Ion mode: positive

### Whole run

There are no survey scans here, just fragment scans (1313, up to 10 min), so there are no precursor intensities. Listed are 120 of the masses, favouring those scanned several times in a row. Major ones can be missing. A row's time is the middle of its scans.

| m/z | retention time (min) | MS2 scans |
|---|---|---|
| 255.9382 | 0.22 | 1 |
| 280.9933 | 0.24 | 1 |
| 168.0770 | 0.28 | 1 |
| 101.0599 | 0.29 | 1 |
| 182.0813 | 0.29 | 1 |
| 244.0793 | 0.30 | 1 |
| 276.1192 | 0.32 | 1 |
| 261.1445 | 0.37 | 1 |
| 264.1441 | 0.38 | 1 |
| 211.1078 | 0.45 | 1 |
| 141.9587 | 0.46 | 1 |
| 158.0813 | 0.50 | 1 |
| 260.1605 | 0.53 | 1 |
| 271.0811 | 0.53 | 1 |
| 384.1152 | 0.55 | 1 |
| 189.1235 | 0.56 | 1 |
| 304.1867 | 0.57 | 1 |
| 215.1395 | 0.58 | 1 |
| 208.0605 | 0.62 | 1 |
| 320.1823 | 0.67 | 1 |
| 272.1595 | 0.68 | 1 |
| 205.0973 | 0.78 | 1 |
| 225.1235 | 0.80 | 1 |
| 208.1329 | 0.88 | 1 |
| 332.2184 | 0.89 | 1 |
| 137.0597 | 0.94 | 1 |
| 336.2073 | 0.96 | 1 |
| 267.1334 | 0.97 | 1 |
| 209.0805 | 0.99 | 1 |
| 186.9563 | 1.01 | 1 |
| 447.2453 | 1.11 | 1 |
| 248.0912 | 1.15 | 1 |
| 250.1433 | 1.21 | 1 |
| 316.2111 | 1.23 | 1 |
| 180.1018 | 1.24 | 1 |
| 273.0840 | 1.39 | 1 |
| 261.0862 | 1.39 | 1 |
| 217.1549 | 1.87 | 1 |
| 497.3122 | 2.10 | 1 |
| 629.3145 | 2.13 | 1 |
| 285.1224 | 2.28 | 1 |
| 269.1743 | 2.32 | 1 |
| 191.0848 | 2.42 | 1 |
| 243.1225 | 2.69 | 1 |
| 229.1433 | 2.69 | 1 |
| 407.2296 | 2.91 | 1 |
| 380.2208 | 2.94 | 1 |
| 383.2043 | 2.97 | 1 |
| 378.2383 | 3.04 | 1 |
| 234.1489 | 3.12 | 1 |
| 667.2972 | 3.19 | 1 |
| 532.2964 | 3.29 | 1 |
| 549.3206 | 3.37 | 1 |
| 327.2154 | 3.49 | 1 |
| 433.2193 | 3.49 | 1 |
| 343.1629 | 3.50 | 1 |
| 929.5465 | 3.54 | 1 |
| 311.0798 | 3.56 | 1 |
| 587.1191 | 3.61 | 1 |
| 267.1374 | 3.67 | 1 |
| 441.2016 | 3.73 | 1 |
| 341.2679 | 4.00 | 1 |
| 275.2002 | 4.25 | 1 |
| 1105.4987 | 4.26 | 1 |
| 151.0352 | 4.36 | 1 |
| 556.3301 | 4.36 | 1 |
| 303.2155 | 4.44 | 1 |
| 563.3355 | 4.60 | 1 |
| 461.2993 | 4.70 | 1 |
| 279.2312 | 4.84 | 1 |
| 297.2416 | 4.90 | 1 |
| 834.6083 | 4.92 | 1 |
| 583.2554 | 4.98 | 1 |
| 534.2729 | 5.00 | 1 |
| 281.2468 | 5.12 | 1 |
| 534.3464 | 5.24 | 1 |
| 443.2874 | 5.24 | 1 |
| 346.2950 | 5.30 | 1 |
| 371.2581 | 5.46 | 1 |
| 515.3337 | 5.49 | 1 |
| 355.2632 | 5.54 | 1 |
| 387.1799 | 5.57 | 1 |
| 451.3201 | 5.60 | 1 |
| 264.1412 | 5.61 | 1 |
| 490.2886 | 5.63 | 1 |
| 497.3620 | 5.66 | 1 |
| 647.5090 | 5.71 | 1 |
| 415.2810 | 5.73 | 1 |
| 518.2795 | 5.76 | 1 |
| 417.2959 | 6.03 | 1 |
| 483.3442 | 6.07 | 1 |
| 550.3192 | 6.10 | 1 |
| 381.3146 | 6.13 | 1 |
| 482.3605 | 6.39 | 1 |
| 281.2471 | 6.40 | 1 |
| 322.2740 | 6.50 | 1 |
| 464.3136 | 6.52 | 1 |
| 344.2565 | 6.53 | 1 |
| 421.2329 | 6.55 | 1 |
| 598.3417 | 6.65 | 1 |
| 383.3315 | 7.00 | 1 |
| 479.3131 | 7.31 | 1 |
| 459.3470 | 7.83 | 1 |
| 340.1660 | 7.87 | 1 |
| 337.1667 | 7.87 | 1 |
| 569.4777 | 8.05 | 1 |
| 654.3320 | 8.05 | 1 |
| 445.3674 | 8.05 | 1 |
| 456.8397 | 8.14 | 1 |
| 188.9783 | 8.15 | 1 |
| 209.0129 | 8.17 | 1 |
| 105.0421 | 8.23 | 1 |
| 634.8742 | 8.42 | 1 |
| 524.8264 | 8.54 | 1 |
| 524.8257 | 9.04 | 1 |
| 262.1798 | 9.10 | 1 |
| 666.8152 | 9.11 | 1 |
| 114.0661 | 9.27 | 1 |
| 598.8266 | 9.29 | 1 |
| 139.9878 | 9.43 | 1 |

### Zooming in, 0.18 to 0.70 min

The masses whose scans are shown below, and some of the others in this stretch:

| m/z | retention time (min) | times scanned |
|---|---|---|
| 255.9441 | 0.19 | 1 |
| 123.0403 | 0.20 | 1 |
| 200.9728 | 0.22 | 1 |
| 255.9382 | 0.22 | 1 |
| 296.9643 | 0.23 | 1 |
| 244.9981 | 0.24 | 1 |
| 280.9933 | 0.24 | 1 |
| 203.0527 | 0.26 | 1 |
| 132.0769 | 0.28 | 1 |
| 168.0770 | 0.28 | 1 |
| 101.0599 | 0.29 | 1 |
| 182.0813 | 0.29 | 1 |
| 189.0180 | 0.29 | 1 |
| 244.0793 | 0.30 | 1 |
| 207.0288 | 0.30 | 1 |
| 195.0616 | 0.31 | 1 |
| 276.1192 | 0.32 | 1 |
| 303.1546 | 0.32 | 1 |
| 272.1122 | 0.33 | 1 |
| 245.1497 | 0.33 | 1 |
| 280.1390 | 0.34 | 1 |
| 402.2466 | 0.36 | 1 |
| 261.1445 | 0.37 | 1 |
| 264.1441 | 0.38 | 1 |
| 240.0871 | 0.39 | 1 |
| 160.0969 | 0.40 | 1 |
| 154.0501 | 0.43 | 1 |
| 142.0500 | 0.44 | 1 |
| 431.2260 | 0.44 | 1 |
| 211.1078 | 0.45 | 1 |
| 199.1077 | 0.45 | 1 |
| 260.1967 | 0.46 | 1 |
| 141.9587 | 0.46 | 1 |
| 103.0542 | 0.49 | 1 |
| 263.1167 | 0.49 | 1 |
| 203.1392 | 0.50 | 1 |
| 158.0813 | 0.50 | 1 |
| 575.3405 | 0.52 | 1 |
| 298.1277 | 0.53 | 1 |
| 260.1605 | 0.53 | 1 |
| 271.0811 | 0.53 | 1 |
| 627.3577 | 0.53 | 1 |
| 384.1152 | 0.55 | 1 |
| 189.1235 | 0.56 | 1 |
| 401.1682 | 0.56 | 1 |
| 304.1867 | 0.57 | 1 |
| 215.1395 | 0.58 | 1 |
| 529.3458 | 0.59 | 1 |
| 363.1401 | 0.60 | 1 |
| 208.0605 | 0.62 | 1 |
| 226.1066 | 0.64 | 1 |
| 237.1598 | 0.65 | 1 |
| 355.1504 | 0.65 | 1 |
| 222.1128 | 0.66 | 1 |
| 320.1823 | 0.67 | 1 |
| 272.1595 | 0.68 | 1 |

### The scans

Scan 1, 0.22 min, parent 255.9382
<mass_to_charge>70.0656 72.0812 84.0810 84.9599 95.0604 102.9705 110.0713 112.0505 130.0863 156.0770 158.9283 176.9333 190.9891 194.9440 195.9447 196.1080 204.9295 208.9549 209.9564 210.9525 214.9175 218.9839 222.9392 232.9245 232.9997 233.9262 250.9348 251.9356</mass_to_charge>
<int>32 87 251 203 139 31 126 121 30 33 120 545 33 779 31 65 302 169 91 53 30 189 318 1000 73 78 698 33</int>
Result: Reads as inorganic or metal-containing ion.

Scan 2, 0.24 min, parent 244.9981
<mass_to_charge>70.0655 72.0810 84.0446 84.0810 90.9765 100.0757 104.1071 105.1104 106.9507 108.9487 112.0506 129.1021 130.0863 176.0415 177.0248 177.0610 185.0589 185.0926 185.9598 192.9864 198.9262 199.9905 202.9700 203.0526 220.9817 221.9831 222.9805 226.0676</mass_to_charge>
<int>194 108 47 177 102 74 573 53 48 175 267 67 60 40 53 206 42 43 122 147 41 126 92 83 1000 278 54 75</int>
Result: No confident match or formula.

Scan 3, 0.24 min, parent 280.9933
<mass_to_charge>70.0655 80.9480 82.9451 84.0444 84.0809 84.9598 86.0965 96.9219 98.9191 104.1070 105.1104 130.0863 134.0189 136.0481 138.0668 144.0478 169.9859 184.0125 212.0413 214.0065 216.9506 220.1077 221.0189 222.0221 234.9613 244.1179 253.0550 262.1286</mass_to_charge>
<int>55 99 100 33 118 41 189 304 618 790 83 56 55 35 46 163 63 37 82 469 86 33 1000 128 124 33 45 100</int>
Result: By mass alone: 70.0655 C4H8N+.

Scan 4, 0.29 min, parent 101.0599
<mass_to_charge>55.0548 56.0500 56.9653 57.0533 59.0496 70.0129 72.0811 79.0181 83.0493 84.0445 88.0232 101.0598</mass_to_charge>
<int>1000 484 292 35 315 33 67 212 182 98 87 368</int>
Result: Likely formula C5H8O2 ([M+H]+, ion C5H9O2+).
Peak formulas, by exact mass:
101.0598 = C5H9O2+ precursor
83.0493 = C5H7O+ (H2O lost)
59.0496 = C3H7O+ (C2H2O lost)
55.0548 = C4H7+ (CH2O2 lost)
Ranked candidates for C5H8O2 [M+H]+:
5-valerolactone, O=C1CCCCO1 0.24
4-pentenoic acid, C=CCCC(=O)O 0.05
Gamma-Valerolactone, CC1CCC(=O)O1 0.05
Glutaraldehyde, O=CCCCC=O 0.03
not listed 0.63

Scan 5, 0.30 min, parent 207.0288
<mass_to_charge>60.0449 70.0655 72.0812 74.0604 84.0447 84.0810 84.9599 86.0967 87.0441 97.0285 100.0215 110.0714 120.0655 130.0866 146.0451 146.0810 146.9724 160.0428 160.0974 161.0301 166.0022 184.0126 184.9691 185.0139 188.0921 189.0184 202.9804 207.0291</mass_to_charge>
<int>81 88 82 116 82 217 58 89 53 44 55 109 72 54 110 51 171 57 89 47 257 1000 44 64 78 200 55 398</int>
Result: Mass differences fit H2O to 189.0184. By mass alone: 74.0604 C3H8NO+, 60.0449 C2H6NO+.

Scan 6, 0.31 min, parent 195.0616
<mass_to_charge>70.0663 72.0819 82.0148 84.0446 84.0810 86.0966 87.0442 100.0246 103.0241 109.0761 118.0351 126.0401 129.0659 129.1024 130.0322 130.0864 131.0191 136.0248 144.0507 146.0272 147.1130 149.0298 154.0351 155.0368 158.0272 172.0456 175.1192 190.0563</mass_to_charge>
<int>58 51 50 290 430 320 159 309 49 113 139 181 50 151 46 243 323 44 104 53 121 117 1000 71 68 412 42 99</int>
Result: By mass alone: 87.0442 C4H7O2+.

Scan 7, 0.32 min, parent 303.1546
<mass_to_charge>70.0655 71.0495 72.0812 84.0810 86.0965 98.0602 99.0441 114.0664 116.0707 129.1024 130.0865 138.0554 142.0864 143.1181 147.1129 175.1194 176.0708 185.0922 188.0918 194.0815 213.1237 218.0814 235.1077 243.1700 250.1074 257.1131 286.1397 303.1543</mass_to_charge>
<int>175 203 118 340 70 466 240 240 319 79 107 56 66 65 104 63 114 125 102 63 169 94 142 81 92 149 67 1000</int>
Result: Best formula C13H22N2O6 as [M+H]+; not identified further.
Peak formulas, by exact mass:
303.1543 = C13H23N2O6+ precursor
257.1131 = C11H17N2O5+ (C2H6O lost)
250.1074 = C13H16NO4+ (2 H2O + NH3 lost)
235.1077 = C12H15N2O3+
218.0814 = C12H12NO3+
213.1237 = C10H17N2O3+ (C3H6O3 lost)
194.0815 = C10H12NO3+
188.0918 = C8H14NO4+ (C5H9NO2 lost)
185.0922 = C8H13N2O3+ (C5H10O3 lost)
176.0708 = C10H10NO2+
147.1129 = C6H15N2O2+ (C7H8O4 lost)
143.1181 = C7H15N2O+ (C6H8O5 lost)
142.0864 = C7H12NO2+ (C6H11NO4 lost)
138.0554 = C7H8NO2+ (C6H15NO4 lost)
130.0865 = C6H12NO2+ (C7H11NO4 lost)
129.1024 = C6H13N2O+ (C7H10O5 lost)
116.0707 = C5H10NO2+ (C8H13NO4 lost)
99.0441 = C5H7O2+
98.0602 = C5H8NO+
86.0965 = C5H12N+
84.0810 = C5H10N+
72.0812 = C4H10N+
71.0495 = C4H7O+
70.0655 = C4H8N+

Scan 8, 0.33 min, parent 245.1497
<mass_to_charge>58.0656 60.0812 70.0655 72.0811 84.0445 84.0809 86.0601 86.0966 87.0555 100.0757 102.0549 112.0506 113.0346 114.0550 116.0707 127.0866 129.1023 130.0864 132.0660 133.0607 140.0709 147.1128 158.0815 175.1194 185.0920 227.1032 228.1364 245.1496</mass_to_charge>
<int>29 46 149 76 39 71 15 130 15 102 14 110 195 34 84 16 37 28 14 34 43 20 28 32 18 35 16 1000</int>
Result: Composition C11H21N2O4+; not identified further. Class: Carboxylic acids and derivatives.
Peak formulas, by exact mass:
245.1496 = C11H21N2O4+ precursor
185.0920 = C8H13N2O3+ (C3H8O lost)
158.0815 = C7H12NO3+ (C4H9NO lost)
147.1128 = C6H15N2O2+ (C5H6O2 lost)
140.0709 = C7H10NO2+ (C4H11NO2 lost)
133.0607 = C4H9N2O3+ (C7H12O lost)
132.0660 = C5H10NO3+ (C6H11NO lost)
130.0864 = C6H12NO2+ (C5H9NO2 lost)
129.1023 = C6H13N2O+ (C5H8O3 lost)
127.0866 = C6H11N2O+ (C5H10O3 lost)
116.0707 = C5H10NO2+ (C6H11NO2 lost)
113.0346 = C4H5N2O2+ (C7H16O2 lost)
102.0549 = C4H8NO2+ (C7H13NO2 lost)
100.0757 = C5H10NO+ (C6H11NO3 lost)
87.0555 = C3H7N2O+ (C8H14O3 lost)
86.0966 = C5H12N+ (C6H9NO4 lost)
86.0601 = C4H8NO+ (C7H13NO3 lost)
84.0809 = C5H10N+ (C6H11NO4 lost)
84.0445 = C4H6NO+ (C7H15NO3 lost)
72.0811 = C4H10N+ (C7H11NO4 lost)
70.0655 = C4H8N+ (C7H13NO4 lost)
60.0812 = C3H10N+ (C8H11NO4 lost)
58.0656 = C3H8N+ (C8H13NO4 lost)

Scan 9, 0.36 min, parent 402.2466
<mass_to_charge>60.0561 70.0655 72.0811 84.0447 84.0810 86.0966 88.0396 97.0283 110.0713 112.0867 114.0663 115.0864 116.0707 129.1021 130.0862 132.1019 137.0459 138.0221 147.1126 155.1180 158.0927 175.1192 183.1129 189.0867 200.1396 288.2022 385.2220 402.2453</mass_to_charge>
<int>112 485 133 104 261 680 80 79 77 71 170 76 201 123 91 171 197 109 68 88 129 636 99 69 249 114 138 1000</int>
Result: Likely formula C16H31N7O5 ([M+H]+, ion C16H32N7O5+). Class: Polypeptides.
Peak formulas, by exact mass:
402.2453 = C16H32N7O5+ precursor
288.2022 = C12H26N5O3+ (C4H6N2O2 lost)
200.1396 = C9H18N3O2+
189.0867 = C7H13N2O4+
183.1129 = C9H15N2O2+
175.1192 = C6H15N4O2+
158.0927 = C6H12N3O2+
155.1180 = C8H15N2O+
147.1126 = C6H15N2O2+
137.0459 = C5H5N4O+
132.1019 = C6H14NO2+
130.0862 = C6H12NO2+
129.1021 = C6H13N2O+
116.0707 = C5H10NO2+
115.0864 = C5H11N2O+
114.0663 = C4H8N3O+
112.0867 = C5H10N3+
110.0713 = C5H8N3+
97.0283 = C5H5O2+
88.0396 = C3H6NO2+
86.0966 = C5H12N+
84.0810 = C5H10N+
84.0447 = C4H6NO+
72.0811 = C4H10N+
70.0655 = C4H8N+
Ranked candidates for C16H31N7O5 [M+H]+:
Asn-Leu-Arg, CC(C)CC(NC(=O)C(N)CC(N)=O)C(=O)NC(CCCN=C(N)N)C(=O)O 0.10
asparagylisoleucylarginine, CCC(C)C(NC(=O)C(N)CC(N)=O)C(=O)NC(CCCN=C(N)N)C(=O)O 0.07
not listed 0.83

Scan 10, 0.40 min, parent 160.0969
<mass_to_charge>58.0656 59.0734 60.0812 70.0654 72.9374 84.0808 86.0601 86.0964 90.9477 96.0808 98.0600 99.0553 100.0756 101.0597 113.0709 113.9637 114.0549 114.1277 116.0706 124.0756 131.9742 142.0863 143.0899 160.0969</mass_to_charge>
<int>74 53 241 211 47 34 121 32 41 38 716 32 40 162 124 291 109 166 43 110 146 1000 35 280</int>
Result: Likely formula C7H13NO3 ([M+H]+, ion C7H14NO3+).
Peak formulas, by exact mass:
160.0969 = C7H14NO3+ precursor
142.0863 = C7H12NO2+ (H2O lost)
124.0756 = C7H10NO+ (2 H2O lost)
116.0706 = C5H10NO2+ (C2H4O lost)
114.0549 = C5H8NO2+ (C2H6O lost)
101.0597 = C5H9O2+ (C2H5NO lost)
100.0756 = C5H10NO+ (C2H4O2 lost)
98.0600 = C5H8NO+ (C2H6O2 lost)
86.0601 = C4H8NO+ (C3H6O2 lost)
70.0654 = C4H8N+ (C3H6O3 lost)
60.0812 = C3H10N+ (C4H4O3 lost)
58.0656 = C3H8N+ (C4H6O3 lost)
Ranked candidates for C7H13NO3 [M+H]+:
1-(2,3-dihydroxypropyl)pyrrolidin-2-one, O=C1CCCN1CC(O)CO (in silico) 0.12
not listed 0.88

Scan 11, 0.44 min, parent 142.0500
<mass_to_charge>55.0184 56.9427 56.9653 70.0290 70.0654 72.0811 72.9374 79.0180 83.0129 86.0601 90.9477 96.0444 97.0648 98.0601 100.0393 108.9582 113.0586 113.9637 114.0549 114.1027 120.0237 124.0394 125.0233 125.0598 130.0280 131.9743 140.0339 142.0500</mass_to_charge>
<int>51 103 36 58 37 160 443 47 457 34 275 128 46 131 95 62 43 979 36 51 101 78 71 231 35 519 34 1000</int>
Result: Tentative composition C6H8NO3+. Some main peaks are unassigned, so the spectrum may be mixed.

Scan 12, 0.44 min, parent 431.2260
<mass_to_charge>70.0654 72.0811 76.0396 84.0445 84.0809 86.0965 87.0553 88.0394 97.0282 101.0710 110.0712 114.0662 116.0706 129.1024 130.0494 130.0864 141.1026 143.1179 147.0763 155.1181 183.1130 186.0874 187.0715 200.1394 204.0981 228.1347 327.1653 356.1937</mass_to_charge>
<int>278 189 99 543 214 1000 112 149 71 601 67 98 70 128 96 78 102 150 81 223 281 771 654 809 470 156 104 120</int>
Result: Likely formula C17H30N6O7 ([M+H]+, ion C17H31N6O7+). Class: Polypeptides.
Peak formulas, by exact mass:
356.1937 = C15H26N5O5+ (C2H5NO2 lost)
327.1653 = C14H23N4O5+ (C3H8N2O2 lost)
228.1347 = C10H18N3O3+
204.0981 = C7H14N3O4+
200.1394 = C9H18N3O2+
187.0715 = C7H11N2O4+
186.0874 = C7H12N3O3+
183.1130 = C9H15N2O2+
155.1181 = C8H15N2O+
147.0763 = C5H11N2O3+
143.1179 = C7H15N2O+
141.1026 = C7H13N2O+
130.0864 = C6H12NO2+
130.0494 = C5H8NO3+
129.1024 = C6H13N2O+
116.0706 = C5H10NO2+
114.0662 = C4H8N3O+
110.0712 = C5H8N3+
101.0710 = C4H9N2O+
97.0282 = C5H5O2+
88.0394 = C3H6NO2+
87.0553 = C3H7N2O+
86.0965 = C5H12N+
84.0809 = C5H10N+
84.0445 = C4H6NO+
76.0396 = C2H6NO2+
72.0811 = C4H10N+
70.0654 = C4H8N+
Ranked candidates for C17H30N6O7 [M+H]+:
CC(C)CC(NC(=O)C(N)CC(N)=O)C(=O)NC(CCC(N)=O)C(=O)NCC(=O)O 0.09
CCC(C)C(NC(=O)C(N)CC(N)=O)C(=O)NC(CCC(N)=O)C(=O)NCC(=O)O (in silico) 0.05
not listed 0.86

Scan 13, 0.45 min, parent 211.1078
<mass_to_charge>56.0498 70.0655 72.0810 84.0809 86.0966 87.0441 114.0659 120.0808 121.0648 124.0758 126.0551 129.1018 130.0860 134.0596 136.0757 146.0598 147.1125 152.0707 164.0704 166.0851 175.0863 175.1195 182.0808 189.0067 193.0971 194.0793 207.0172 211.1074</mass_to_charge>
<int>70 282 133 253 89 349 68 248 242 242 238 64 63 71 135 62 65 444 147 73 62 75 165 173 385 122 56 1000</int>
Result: Composition C10H15N2O3+; not identified further.
Peak formulas, by exact mass:
211.1074 = C10H15N2O3+ precursor
193.0971 = C10H13N2O2+ (H2O lost)
182.0808 = C9H12NO3+ (CH3N lost)
175.0863 = C10H11N2O+ (2 H2O lost)
164.0704 = C9H10NO2+ (CH5NO lost)
152.0707 = C8H10NO2+ (C2H5NO lost)
146.0598 = C9H8NO+
136.0757 = C8H10NO+ (C2H5NO2 lost)
134.0596 = C8H8NO+ (C2H7NO2 lost)
130.0860 = C6H12NO2+ (C4H3NO lost)
129.1018 = C6H13N2O+ (C4H2O2 lost)
126.0551 = C6H8NO2+ (C4H7NO lost)
124.0758 = C7H10NO+ (C3H5NO2 lost)
121.0648 = C8H9O+ (C2H6N2O2 lost)
120.0808 = C8H10N+ (C2H5NO3 lost)
87.0441 = C4H7O2+ (C6H8N2O lost)
86.0966 = C5H12N+ (C5H3NO3 lost)
84.0809 = C5H10N+ (C5H5NO3 lost)
72.0810 = C4H10N+ (C6H5NO3 lost)
70.0655 = C4H8N+ (C6H7NO3 lost)
56.0498 = C3H6N+ (C7H9NO3 lost)

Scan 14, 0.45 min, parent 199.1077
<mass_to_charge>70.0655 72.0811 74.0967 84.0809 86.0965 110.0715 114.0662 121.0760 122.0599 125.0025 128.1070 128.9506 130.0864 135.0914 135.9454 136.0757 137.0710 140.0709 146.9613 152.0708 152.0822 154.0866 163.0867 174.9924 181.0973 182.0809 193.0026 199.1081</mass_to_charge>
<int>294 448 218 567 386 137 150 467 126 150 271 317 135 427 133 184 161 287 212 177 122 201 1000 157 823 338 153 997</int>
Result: Likely formula C9H14N2O3 ([M+H]+, ion C9H15N2O3+).
Peak formulas, by exact mass:
199.1081 = C9H15N2O3+ precursor
182.0809 = C9H12NO3+ (NH3 lost)
181.0973 = C9H13N2O2+ (H2O lost)
163.0867 = C9H11N2O+ (2 H2O lost)
154.0866 = C8H12NO2+ (CH3NO lost)
152.0708 = C8H10NO2+ (CH5NO lost)
140.0709 = C7H10NO2+ (C2H5NO lost)
137.0710 = C7H9N2O+ (C2H6O2 lost)
136.0757 = C8H10NO+ (CH5NO2 lost)
135.0914 = C8H11N2+ (CH2O2 + H2O lost)
130.0864 = C6H12NO2+ (C3H3NO lost)
128.1070 = C7H14NO+ (C2HNO2 lost)
122.0599 = C7H8NO+ (C2H7NO2 lost)
121.0760 = C7H9N2+ (C2H6O3 lost)
86.0965 = C5H12N+ (C4H3NO3 lost)
84.0809 = C5H10N+ (C4H5NO3 lost)
74.0967 = C4H12N+ (C5H3NO3 lost)
72.0811 = C4H10N+ (C5H5NO3 lost)
70.0655 = C4H8N+ (C5H7NO3 lost)

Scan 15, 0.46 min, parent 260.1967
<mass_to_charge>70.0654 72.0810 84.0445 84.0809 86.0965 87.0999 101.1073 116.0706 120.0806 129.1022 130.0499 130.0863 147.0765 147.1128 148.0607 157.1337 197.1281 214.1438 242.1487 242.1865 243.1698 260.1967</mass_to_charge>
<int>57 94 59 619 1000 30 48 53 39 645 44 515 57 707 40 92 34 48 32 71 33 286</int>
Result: Composition C12H26N3O3+; not identified further. Class: Carboxylic acids and derivatives.
Peak formulas, by exact mass:
260.1967 = C12H26N3O3+ precursor
242.1865 = C12H24N3O2+ (H2O lost)
214.1438 = C11H20NO3+ (CH6N2 lost)
157.1337 = C8H17N2O+ (C4H9NO2 lost)
147.1128 = C6H15N2O2+ (C6H11NO lost)
147.0765 = C5H11N2O3+ (C7H15N lost)
130.0863 = C6H12NO2+ (C6H14N2O lost)
130.0499 = C5H8NO3+ (C7H18N2 lost)
129.1022 = C6H13N2O+ (C6H13NO2 lost)
116.0706 = C5H10NO2+ (C7H16N2O lost)
101.1073 = C5H13N2+ (C7H13NO3 lost)
86.0965 = C5H12N+ (C7H14N2O3 lost)
84.0809 = C5H10N+ (C7H16N2O3 lost)
84.0445 = C4H6NO+ (C8H20N2O2 lost)
72.0810 = C4H10N+ (C8H16N2O3 lost)
70.0654 = C4H8N+ (C8H18N2O3 lost)

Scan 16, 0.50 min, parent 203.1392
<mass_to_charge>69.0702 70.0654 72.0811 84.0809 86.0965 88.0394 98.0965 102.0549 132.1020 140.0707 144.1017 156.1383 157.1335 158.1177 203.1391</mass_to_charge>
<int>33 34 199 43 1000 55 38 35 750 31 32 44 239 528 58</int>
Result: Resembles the [M+H]+ spectrum of Gly-Ile (CCC(C)C(NC(=O)CN)C(=O)O, m/z 189.1234); the precursor differs by +CH2. That gives C9H18N2O3 ([M+H]+). The scaffold is a hypothesis.
Peak formulas, by exact mass:
203.1391 = C9H19N2O3+ precursor
158.1177 = C8H16NO2+ (CH3NO lost)
157.1335 = C8H17N2O+ (CH2O2 lost)
144.1017 = C7H14NO2+ (C2H5NO lost)
132.1020 = C6H14NO2+ (C3H5NO lost)
102.0549 = C4H8NO2+ (C5H11NO lost)
98.0965 = C6H12N+ (C3H7NO3 lost)
88.0394 = C3H6NO2+ (C6H13NO lost)
86.0965 = C5H12N+ (C4H7NO3 lost)
84.0809 = C5H10N+ (C4H9NO3 lost)
72.0811 = C4H10N+ (C5H9NO3 lost)
70.0654 = C4H8N+ (C5H11NO3 lost)
69.0702 = C5H9+ (C4H10N2O3 lost)

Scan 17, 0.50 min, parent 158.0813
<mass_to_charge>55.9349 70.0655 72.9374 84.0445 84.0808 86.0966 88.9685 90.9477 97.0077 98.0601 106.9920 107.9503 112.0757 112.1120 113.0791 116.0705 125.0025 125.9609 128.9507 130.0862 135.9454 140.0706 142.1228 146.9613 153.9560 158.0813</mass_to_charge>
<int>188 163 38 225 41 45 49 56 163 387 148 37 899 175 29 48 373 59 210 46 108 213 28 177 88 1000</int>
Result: Composition C7H12NO3+; not identified further.
Peak formulas, by exact mass:
158.0813 = C7H12NO3+ precursor
140.0706 = C7H10NO2+ (H2O lost)
130.0862 = C6H12NO2+ (CO lost)
116.0705 = C5H10NO2+ (C2H2O lost)
112.0757 = C6H10NO+ (CH2O2 lost)
98.0601 = C5H8NO+ (C2H4O2 lost)
86.0966 = C5H12N+ (C2O3 lost)
84.0808 = C5H10N+ (C2H2O3 lost)
84.0445 = C4H6NO+ (C3H6O2 lost)
70.0655 = C4H8N+ (C3H4O3 lost)

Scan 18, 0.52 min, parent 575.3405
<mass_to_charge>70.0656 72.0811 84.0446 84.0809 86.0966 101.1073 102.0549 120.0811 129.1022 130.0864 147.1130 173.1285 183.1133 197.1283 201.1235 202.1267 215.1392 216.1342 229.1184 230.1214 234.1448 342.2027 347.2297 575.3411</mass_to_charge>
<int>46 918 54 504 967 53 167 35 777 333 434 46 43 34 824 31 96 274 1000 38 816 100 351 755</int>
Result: Likely formula C25H46N6O9 ([M+H]+, ion C25H47N6O9+). Class: Carboxylic acids and derivatives.
Peak formulas, by exact mass:
575.3411 = C25H47N6O9+ precursor
347.2297 = C15H31N4O5+
342.2027 = C16H28N3O5+
234.1448 = C9H20N3O4+
229.1184 = C10H17N2O4+
216.1342 = C9H18N3O3+
215.1392 = C10H19N2O3+
201.1235 = C9H17N2O3+
183.1133 = C9H15N2O2+
173.1285 = C8H17N2O2+
147.1130 = C6H15N2O2+
130.0864 = C6H12NO2+
129.1022 = C6H13N2O+
102.0549 = C4H8NO2+
101.1073 = C5H13N2+
86.0966 = C5H12N+
84.0809 = C5H10N+
84.0446 = C4H6NO+
72.0811 = C4H10N+
70.0656 = C4H8N+
Ranked candidates for C25H46N6O9 [M+H]+:
CCC(C)C(NC(=O)C(CCC(=O)O)NC(=O)C(N)C(C)C)C(=O)NC(CO)C(=O)NC(CCCCN)C(=O)O (in silico) 0.13
not listed 0.87

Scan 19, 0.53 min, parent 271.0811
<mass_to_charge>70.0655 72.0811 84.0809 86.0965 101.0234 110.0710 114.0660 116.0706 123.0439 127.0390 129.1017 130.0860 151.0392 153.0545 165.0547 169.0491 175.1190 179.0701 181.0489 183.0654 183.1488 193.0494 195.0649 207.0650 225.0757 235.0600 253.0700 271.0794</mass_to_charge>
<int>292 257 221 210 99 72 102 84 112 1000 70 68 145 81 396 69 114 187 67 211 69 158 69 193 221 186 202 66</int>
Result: Level 4: C12H14O7 | [M+H]+.
Peak formulas, by exact mass:
271.0794 = C12H15O7+ precursor
253.0700 = C12H13O6+ (H2O lost)
235.0600 = C12H11O5+ (2 H2O lost)
225.0757 = C11H13O5+ (CH2O2 lost)
207.0650 = C11H11O4+ (CH2O2 + H2O lost)
195.0649 = C10H11O4+ (C2H4O3 lost)
193.0494 = C10H9O4+ (C2H6O3 lost)
183.0654 = C9H11O4+ (C3H4O3 lost)
181.0489 = C9H9O4+ (C3H6O3 lost)
179.0701 = C10H11O3+ (C2H4O4 lost)
169.0491 = C8H9O4+ (C4H6O3 lost)
165.0547 = C9H9O3+ (C3H6O4 lost)
153.0545 = C8H9O3+ (C4H6O4 lost)
151.0392 = C8H7O3+ (C4H8O4 lost)
127.0390 = C6H7O3+ (C6H8O4 lost)
123.0439 = C7H7O2+ (C5H8O5 lost)
101.0234 = C4H5O3+ (C8H10O4 lost)

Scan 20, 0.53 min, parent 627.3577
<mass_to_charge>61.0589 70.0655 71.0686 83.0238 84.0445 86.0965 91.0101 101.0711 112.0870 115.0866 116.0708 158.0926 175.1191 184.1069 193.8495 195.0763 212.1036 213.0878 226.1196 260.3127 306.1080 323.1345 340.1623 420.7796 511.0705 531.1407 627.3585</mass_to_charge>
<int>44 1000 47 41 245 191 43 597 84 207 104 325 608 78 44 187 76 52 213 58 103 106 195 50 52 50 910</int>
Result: Likely formula C26H46N10O8 ([M+H]+, ion C26H47N10O8+). Class: Polypeptides.
Peak formulas, by exact mass:
627.3585 = C26H47N10O8+ precursor
323.1345 = C14H19N4O5+
306.1080 = C14H16N3O5+
226.1196 = C10H16N3O3+
212.1036 = C9H14N3O3+
195.0763 = C9H11N2O3+
175.1191 = C6H15N4O2+
158.0926 = C6H12N3O2+
116.0708 = C5H10NO2+
115.0866 = C5H11N2O+
112.0870 = C5H10N3+
101.0711 = C4H9N2O+
86.0965 = C5H12N+
84.0445 = C4H6NO+
83.0238 = C3H3N2O+
70.0655 = C4H8N+

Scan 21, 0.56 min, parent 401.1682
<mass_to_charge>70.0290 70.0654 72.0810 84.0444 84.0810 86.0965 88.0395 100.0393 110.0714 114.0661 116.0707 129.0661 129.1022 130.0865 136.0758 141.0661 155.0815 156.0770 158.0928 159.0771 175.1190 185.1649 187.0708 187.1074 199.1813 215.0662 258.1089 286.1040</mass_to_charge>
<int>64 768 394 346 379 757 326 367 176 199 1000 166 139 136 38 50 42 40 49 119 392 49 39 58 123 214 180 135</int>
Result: Likely formula C16H24N4O8 ([M+H]+, ion C16H25N4O8+). Class: Polypeptides.
Peak formulas, by exact mass:
286.1040 = C11H16N3O6+ (C5H9NO2 lost)
258.1089 = C10H16N3O5+ (C6H9NO3 lost)
215.0662 = C8H11N2O5+ (C8H14N2O3 lost)
187.1074 = C8H15N2O3+
185.1649 = C10H21N2O+
175.1190 = C6H15N4O2+
159.0771 = C6H11N2O3+
158.0928 = C6H12N3O2+
155.0815 = C7H11N2O2+
141.0661 = C6H9N2O2+
130.0865 = C6H12NO2+
129.1022 = C6H13N2O+
129.0661 = C5H9N2O2+
116.0707 = C5H10NO2+
114.0661 = C4H8N3O+
110.0714 = C5H8N3+
100.0393 = C4H6NO2+
88.0395 = C3H6NO2+
86.0965 = C5H12N+
84.0810 = C5H10N+
84.0444 = C4H6NO+
72.0810 = C4H10N+
70.0654 = C4H8N+
70.0290 = C3H4NO+
Ranked candidates for C16H24N4O8 [M+H]+:
CC(=O)NCC(=O)NC(CC(=O)O)C(=O)NC(C)C(=O)N1CCCC1C(=O)O (in silico) 0.17
not listed 0.83

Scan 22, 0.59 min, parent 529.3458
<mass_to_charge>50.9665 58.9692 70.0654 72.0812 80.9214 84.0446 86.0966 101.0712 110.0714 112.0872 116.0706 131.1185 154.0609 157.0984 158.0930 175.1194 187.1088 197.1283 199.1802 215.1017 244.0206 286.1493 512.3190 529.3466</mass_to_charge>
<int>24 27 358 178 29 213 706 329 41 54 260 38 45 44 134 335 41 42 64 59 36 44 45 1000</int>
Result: Likely formula C23H44N8O6 ([M+H]+, ion C23H45N8O6+). Class: Polypeptides.
Peak formulas, by exact mass:
529.3466 = C23H45N8O6+ precursor
512.3190 = C23H42N7O6+ (NH3 lost)
199.1802 = C11H23N2O+
197.1283 = C10H17N2O2+
187.1088 = C8H15N2O3+
175.1194 = C6H15N4O2+
158.0930 = C6H12N3O2+
154.0609 = C6H8N3O2+
131.1185 = C6H15N2O+
116.0706 = C5H10NO2+
112.0872 = C5H10N3+
110.0714 = C5H8N3+
101.0712 = C4H9N2O+
86.0966 = C5H12N+
84.0446 = C4H6NO+
72.0812 = C4H10N+
70.0654 = C4H8N+

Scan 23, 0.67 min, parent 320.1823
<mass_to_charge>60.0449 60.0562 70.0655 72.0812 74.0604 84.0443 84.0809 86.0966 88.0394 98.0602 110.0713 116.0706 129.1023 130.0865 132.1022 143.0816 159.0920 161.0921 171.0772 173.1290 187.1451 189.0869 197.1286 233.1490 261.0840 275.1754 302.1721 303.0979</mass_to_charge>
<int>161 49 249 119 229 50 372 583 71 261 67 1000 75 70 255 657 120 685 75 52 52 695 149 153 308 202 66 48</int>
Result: Likely formula C13H25N3O6 ([M+H]+, ion C13H26N3O6+). Class: Carboxylic acids and derivatives.
Peak formulas, by exact mass:
302.1721 = C13H24N3O5+ (H2O lost)
233.1490 = C10H21N2O4+ (C3H5NO2 lost)
197.1286 = C10H17N2O2+ (C3H9NO4 lost)
189.0869 = C7H13N2O4+ (C6H13NO2 lost)
187.1451 = C9H19N2O2+ (C4H7NO4 lost)
173.1290 = C8H17N2O2+ (C5H9NO4 lost)
171.0772 = C7H11N2O3+ (C6H15NO3 lost)
161.0921 = C6H13N2O3+ (C7H13NO3 lost)
159.0920 = C10H11N2+
143.0816 = C6H11N2O2+ (C7H15NO4 lost)
132.1022 = C6H14NO2+ (C7H12N2O4 lost)
130.0865 = C6H12NO2+ (C7H14N2O4 lost)
129.1023 = C6H13N2O+ (C7H13NO5 lost)
116.0706 = C5H10NO2+
110.0713 = C5H8N3+
98.0602 = C5H8NO+
88.0394 = C3H6NO2+
86.0966 = C5H12N+
84.0809 = C5H10N+
84.0443 = C4H6NO+
74.0604 = C3H8NO+
72.0812 = C4H10N+
70.0655 = C4H8N+
60.0449 = C2H6NO+
Ranked candidates for C13H25N3O6 [M+H]+:
Ser-Thr-Ile, CCC(C)C(NC(=O)C(NC(=O)C(N)CO)C(C)O)C(=O)O 0.11
Ser-Thr-Leu, CC(C)CC(NC(=O)C(NC(=O)C(N)CO)C(C)O)C(=O)O 0.09
not listed 0.80

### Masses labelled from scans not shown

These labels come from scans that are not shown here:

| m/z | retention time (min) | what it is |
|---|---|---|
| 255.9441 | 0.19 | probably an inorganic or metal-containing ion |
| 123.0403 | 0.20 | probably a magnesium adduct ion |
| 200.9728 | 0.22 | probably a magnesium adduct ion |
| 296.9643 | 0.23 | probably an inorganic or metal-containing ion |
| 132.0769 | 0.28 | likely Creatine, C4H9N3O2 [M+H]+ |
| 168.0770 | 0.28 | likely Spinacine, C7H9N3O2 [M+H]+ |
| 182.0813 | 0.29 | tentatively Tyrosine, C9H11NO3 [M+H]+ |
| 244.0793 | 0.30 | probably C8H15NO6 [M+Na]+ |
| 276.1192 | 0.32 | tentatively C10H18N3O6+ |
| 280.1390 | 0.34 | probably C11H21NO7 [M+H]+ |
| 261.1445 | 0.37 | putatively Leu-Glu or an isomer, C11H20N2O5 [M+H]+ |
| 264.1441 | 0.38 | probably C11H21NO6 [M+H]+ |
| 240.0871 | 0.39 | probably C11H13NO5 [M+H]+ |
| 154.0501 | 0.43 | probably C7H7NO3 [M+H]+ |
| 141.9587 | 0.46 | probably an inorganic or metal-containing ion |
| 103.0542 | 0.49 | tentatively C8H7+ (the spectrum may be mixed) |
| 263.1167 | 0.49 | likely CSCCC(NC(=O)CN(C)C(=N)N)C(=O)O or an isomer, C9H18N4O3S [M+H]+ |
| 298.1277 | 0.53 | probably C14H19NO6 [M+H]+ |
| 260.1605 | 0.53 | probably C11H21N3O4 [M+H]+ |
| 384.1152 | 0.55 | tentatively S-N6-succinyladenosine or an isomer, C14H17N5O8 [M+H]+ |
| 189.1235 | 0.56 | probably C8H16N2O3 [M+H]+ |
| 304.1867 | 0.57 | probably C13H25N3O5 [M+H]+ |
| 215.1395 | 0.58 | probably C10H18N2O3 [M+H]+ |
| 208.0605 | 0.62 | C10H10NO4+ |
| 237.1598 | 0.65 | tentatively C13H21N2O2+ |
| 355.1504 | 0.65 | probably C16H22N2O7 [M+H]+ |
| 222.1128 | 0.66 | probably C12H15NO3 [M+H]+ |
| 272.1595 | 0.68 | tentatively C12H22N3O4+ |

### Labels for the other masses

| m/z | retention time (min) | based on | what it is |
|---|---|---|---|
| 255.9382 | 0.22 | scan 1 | probably an inorganic or metal-containing ion |
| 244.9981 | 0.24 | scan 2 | unlabelled |
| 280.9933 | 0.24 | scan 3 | unlabelled |
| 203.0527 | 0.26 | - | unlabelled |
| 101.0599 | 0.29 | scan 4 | probably C5H8O2 [M+H]+ |
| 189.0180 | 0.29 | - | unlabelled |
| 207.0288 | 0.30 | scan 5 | unlabelled |
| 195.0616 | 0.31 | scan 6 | unlabelled |
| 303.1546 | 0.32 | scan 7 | probably C13H22N2O6 [M+H]+ |
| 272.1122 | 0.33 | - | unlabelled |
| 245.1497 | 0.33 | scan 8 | C11H21N2O4+ |
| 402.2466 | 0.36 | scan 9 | probably C16H31N7O5 [M+H]+ |
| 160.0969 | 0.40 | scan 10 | probably C7H13NO3 [M+H]+ |
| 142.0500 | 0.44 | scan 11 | tentatively C6H8NO3+ (the spectrum may be mixed) |
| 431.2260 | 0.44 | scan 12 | probably C17H30N6O7 [M+H]+ |
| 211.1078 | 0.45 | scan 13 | C10H15N2O3+ |
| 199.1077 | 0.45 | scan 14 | probably C9H14N2O3 [M+H]+ |
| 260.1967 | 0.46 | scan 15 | C12H26N3O3+ |
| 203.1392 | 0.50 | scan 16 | probably C9H18N2O3 [M+H]+ |
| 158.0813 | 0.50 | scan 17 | C7H12NO3+ |
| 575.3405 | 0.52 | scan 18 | probably C25H46N6O9 [M+H]+ |
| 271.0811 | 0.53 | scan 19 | probably C12H14O7 [M+H]+ |
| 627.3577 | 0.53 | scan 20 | probably C26H46N10O8 [M+H]+ |
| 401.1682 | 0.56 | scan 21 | probably C16H24N4O8 [M+H]+ |
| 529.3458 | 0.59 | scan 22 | probably C23H44N8O6 [M+H]+ |
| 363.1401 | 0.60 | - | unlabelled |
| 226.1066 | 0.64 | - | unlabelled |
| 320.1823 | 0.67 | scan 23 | probably C13H25N3O6 [M+H]+ |